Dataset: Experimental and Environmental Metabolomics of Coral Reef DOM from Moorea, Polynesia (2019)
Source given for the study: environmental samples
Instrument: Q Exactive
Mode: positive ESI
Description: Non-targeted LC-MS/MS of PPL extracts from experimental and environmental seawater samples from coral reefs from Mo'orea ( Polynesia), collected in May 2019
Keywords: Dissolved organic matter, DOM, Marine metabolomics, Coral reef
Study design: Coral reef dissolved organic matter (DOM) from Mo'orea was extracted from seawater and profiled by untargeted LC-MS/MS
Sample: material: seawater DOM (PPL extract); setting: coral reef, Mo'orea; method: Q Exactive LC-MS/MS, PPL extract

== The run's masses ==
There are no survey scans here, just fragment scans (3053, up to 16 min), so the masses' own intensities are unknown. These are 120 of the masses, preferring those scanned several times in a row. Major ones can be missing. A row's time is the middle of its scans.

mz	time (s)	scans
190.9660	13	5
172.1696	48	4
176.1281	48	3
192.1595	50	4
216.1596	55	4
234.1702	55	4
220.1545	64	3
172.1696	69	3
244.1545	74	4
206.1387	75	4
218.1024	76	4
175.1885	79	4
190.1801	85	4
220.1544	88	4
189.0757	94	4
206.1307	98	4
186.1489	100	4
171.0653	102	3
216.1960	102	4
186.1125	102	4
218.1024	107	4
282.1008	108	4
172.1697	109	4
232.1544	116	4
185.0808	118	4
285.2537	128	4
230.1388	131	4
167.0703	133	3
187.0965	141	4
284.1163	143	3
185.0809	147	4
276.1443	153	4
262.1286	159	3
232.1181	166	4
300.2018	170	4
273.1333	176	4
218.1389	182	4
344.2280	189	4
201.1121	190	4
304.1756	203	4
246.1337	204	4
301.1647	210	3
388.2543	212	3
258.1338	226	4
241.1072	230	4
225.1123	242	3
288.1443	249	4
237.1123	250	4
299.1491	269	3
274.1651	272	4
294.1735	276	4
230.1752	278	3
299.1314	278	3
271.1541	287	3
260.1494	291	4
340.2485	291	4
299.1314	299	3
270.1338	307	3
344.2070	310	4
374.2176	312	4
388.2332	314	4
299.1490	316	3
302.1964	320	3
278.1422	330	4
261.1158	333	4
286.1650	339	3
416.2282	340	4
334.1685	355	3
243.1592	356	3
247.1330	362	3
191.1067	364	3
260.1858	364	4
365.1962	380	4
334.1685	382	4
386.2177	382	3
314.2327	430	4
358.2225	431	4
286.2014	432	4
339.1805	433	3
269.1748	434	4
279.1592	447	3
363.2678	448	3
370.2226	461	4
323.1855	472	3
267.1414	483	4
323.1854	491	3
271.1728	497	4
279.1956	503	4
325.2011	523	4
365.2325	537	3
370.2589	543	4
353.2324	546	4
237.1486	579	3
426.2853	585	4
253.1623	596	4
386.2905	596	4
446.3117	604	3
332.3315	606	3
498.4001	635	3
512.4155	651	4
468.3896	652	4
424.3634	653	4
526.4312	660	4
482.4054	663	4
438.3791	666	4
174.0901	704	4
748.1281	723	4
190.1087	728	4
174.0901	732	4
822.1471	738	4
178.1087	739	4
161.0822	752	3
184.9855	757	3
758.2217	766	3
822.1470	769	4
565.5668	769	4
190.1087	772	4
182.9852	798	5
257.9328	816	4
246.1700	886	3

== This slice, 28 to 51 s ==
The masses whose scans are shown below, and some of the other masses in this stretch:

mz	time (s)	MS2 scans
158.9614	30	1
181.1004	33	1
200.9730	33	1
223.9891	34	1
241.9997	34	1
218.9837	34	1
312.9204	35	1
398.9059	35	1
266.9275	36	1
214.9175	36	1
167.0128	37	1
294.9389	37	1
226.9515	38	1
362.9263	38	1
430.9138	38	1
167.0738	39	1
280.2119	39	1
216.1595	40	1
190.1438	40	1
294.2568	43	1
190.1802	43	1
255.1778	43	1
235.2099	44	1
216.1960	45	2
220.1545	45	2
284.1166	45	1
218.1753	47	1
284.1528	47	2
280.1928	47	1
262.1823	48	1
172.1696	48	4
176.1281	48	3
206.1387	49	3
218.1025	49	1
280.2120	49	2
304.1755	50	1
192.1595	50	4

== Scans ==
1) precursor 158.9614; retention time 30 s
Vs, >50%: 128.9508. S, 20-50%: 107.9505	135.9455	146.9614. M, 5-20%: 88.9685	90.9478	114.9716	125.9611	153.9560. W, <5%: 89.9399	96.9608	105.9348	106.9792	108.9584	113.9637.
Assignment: Likely salt cluster ion. Confidence 0.80.

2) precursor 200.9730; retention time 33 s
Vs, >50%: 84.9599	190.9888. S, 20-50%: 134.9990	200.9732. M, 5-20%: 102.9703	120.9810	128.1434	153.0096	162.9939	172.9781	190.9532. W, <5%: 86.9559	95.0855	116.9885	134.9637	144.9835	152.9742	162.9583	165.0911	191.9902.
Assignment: Reads as calcium adduct ion (CaC8H3NO3+). Confidence 0.93.

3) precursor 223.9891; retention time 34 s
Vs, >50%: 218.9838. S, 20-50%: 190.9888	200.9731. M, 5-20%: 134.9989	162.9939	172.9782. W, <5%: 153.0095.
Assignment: Likely metal adduct ion. Confidence 0.58.

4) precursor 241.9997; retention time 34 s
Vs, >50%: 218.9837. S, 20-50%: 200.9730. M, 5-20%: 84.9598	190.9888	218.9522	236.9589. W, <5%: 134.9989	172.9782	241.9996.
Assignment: Likely inorganic or metal-containing ion. Confidence 0.80.

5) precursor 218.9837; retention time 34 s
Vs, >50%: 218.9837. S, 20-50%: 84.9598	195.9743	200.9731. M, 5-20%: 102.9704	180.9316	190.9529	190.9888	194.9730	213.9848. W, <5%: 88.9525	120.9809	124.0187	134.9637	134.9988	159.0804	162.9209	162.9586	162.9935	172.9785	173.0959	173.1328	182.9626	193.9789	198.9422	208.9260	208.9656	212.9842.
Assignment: Likely inorganic or metal-containing ion. A better scan would help confirm this. Confidence 0.78.

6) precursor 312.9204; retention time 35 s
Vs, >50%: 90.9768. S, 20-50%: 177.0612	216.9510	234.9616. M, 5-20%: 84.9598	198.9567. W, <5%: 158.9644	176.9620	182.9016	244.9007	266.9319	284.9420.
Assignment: Likely inorganic or metal-containing ion. Confidence 0.80.

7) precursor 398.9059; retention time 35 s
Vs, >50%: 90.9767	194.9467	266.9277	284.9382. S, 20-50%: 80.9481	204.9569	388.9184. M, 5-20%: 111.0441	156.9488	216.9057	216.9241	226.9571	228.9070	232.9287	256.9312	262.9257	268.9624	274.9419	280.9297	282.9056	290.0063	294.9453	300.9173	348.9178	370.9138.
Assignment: Likely inorganic or metal-containing ion. Confidence 0.80.

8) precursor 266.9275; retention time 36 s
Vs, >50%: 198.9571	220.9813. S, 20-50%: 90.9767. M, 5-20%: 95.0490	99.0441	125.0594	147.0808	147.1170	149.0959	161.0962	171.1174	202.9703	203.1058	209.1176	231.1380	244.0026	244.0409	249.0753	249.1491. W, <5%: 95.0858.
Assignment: Likely inorganic or metal-containing ion. Confidence 0.80.

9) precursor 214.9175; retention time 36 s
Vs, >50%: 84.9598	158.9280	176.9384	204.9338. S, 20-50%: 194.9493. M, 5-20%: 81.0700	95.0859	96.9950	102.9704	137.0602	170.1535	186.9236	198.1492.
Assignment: Likely inorganic or metal-containing ion. Confidence 0.80.

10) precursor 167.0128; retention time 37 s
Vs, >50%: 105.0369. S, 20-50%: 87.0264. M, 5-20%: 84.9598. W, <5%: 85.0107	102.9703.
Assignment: Likely inorganic or metal-containing ion. A better scan would help confirm this. Confidence 0.78.

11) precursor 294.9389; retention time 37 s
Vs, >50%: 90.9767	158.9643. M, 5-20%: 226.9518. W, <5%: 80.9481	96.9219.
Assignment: Likely salt cluster ion. Confidence 0.80.

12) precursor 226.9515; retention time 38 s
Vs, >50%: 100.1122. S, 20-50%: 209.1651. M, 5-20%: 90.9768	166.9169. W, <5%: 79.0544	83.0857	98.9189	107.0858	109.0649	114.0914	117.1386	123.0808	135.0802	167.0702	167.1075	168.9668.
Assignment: Likely salt cluster ion. A better scan would help confirm this. Confidence 0.95.

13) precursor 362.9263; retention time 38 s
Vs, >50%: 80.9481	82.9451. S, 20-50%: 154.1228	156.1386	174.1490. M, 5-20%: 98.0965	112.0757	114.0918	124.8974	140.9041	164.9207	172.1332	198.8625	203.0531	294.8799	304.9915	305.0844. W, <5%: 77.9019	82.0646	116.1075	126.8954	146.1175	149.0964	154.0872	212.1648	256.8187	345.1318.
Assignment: Likely salt cluster ion. A better scan would help confirm this. Confidence 0.78.

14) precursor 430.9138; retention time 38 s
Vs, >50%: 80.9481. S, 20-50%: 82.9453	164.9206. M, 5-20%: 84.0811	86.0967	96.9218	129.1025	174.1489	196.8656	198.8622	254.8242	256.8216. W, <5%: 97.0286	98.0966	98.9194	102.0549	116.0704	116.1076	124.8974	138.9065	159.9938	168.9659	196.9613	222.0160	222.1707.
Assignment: Likely salt cluster ion. Confidence 0.80.

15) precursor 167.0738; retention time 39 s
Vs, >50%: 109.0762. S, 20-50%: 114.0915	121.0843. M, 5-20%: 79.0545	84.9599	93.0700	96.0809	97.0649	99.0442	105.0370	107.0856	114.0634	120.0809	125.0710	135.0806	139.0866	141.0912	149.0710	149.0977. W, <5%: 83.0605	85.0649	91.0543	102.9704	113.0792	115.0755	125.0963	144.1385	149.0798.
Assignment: The ion is C6H15O3S+. A better scan would help confirm this.

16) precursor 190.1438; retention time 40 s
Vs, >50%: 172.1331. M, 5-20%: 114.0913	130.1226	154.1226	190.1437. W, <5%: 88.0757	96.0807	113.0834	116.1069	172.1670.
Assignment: Likely formula C9H19NO3 ([M+H]+, ion C9H20NO3+). Confidence 0.99.
Peak formulas, by exact mass: m/z 190.1437 precursor | m/z 172.1331 C9H18NO2+ (H2O lost) | m/z 154.1226 C9H16NO+ (2 H2O lost) | m/z 130.1226 C7H16NO+ (C2H4O2 lost) | m/z 114.0913 C6H12NO+ (C3H8O2 lost)

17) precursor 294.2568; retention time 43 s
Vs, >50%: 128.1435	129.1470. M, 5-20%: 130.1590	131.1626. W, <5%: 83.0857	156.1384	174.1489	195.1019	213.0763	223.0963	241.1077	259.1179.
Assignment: Fragments with one fitting formula: 130.1590 C8H20N+. No formula scored well. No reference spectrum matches.

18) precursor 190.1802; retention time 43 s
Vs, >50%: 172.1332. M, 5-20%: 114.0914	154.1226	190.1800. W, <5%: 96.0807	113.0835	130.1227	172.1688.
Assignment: Ion formula probably C10H24NO2+. Some main peaks are unassigned, so the spectrum may be mixed.

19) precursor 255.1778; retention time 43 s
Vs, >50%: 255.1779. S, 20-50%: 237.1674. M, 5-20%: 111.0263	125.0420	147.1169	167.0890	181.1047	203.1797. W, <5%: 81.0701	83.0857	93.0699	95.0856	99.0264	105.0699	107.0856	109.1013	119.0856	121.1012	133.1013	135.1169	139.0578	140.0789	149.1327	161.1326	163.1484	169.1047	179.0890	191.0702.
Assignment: Ion formula probably C15H27OS+. Confidence 0.84.
Peak formulas, by exact mass: m/z 255.1779 precursor | m/z 237.1674 C15H25S+ (H2O lost) | m/z 203.1797 C15H23+ | m/z 181.1047 C11H17S+ (C4H10O lost) | m/z 169.1047 C10H17S+ (C5H10O lost) | m/z 167.0890 C10H15S+ (C5H12O lost) | m/z 163.1484 C12H19+ (C3H8OS lost) | m/z 161.1326 C12H17+ | m/z 149.1327 C11H17+ (C4H10OS lost) | m/z 147.1169 C11H15+ | m/z 139.0578 C8H11S+ (C7H16O lost) | m/z 135.1169 C10H15+ (C5H12OS lost) | m/z 125.0420 C7H9S+ (C8H18O lost) | m/z 119.0856 C9H11+ | m/z 111.0263 C6H7S+ (C9H20O lost) | m/z 109.1013 C8H13+ (C7H14OS lost) | m/z 107.0856 C8H11+ (C7H16OS lost) | m/z 105.0699 C8H9+ | m/z 99.0264 C5H7S+ (C10H20O lost) | m/z 95.0856 C7H11+ (C8H16OS lost) | m/z 93.0699 C7H9+ (C8H18OS lost) | m/z 83.0857 C6H11+ (C9H16OS lost) | m/z 81.0701 C6H9+ (C9H18OS lost)

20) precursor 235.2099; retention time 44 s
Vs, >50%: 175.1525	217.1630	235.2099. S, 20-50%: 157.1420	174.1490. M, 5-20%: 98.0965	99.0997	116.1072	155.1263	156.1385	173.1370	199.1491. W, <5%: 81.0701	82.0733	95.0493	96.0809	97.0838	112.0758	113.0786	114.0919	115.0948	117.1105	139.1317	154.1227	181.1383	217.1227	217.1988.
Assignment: The ion is C12H28NO3+. The selected precursor is its M+1 isotope peak.

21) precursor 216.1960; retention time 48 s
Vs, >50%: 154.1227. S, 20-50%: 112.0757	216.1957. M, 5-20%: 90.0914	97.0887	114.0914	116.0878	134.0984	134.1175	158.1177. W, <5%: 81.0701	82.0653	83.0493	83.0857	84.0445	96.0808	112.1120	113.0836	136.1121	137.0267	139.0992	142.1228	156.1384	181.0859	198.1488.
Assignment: Likely formula C12H25NO2 ([M+H]+, ion C12H26NO2+). Confidence 0.82.
Peak formulas, by exact mass: m/z 216.1957 precursor | m/z 158.1177 C8H16NO2+ (C4H10 lost) | m/z 154.1227 C9H16NO+ | m/z 136.1121 C9H14N+ | m/z 134.1175 C6H16NO2+ (C6H10 lost) | m/z 114.0914 C6H12NO+ (C6H14O lost) | m/z 112.0757 C6H10NO+ | m/z 90.0914 C4H12NO+ (C8H14O lost)
Ranked candidates for C12H25NO2 [M+H]+: 3-[cyclohexyl(3-hydroxypropyl)amino]propan-1-ol, OCCCN(CCCO)C1CCCCC1, p=0.17 | not listed, p=0.83

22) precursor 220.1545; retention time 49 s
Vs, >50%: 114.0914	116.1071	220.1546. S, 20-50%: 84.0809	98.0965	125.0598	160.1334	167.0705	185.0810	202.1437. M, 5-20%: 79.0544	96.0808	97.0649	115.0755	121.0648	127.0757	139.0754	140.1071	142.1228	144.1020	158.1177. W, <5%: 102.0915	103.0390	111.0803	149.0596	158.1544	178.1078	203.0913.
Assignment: The ion is C10H22NO4+. Confidence 1.00.
Peak formulas, by exact mass: m/z 220.1546 precursor | m/z 202.1437 C10H20NO3+ (H2O lost) | m/z 160.1334 C8H18NO2+ (C2H4O2 lost) | m/z 158.1177 C8H16NO2+ (C2H6O2 lost) | m/z 144.1020 C7H14NO2+ (C3H8O2 lost) | m/z 142.1228 C8H16NO+ (C2H6O3 lost) | m/z 140.1071 C8H14NO+ | m/z 139.0754 C8H11O2+ | m/z 127.0757 C7H11O2+ | m/z 125.0598 C7H9O2+ | m/z 121.0648 C8H9O+ | m/z 116.1071 C6H14NO+ (C4H8O3 lost) | m/z 115.0755 C6H11O2+ (C4H11NO2 lost) | m/z 114.0914 C6H12NO+ (C4H10O3 lost) | m/z 111.0803 C7H11O+ | m/z 102.0915 C5H12NO+ (C5H10O3 lost) | m/z 98.0965 C6H12N+ (C4H10O4 lost) | m/z 97.0649 C6H9O+ | m/z 96.0808 C6H10N+ | m/z 84.0809 C5H10N+ (C5H12O4 lost) | m/z 79.0544 C6H7+

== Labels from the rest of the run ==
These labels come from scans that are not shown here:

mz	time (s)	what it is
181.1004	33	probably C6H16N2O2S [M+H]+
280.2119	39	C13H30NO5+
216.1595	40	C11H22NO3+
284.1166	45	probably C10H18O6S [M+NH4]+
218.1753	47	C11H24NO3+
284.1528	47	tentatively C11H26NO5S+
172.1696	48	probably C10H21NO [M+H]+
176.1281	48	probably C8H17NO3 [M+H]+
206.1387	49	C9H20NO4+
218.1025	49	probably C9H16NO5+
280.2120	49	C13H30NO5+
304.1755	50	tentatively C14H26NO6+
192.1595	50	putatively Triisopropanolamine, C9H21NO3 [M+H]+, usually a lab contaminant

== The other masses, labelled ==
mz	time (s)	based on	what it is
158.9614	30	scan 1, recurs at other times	probably a salt cluster ion (perhaps background, or a peak's tail)
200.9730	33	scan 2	probably a calcium adduct ion
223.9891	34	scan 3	probably a metal adduct ion
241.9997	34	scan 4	probably an inorganic or metal-containing ion
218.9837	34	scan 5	probably an inorganic or metal-containing ion
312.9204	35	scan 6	probably an inorganic or metal-containing ion
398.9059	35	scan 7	probably an inorganic or metal-containing ion
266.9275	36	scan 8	probably an inorganic or metal-containing ion
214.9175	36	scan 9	probably an inorganic or metal-containing ion
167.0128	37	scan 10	probably an inorganic or metal-containing ion
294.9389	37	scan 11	probably a salt cluster ion
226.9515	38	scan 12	probably a salt cluster ion
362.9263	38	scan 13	probably a salt cluster ion
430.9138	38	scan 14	probably a salt cluster ion
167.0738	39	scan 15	probably C6H15O3S+
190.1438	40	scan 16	probably C9H19NO3 [M+H]+
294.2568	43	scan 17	unknown
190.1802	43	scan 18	tentatively C10H24NO2+ (the spectrum may be mixed)
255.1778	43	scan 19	tentatively C15H27OS+
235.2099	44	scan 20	perhaps an isotope peak of C12H28NO3+
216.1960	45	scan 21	probably C12H25NO2 [M+H]+
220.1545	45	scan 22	C10H22NO4+
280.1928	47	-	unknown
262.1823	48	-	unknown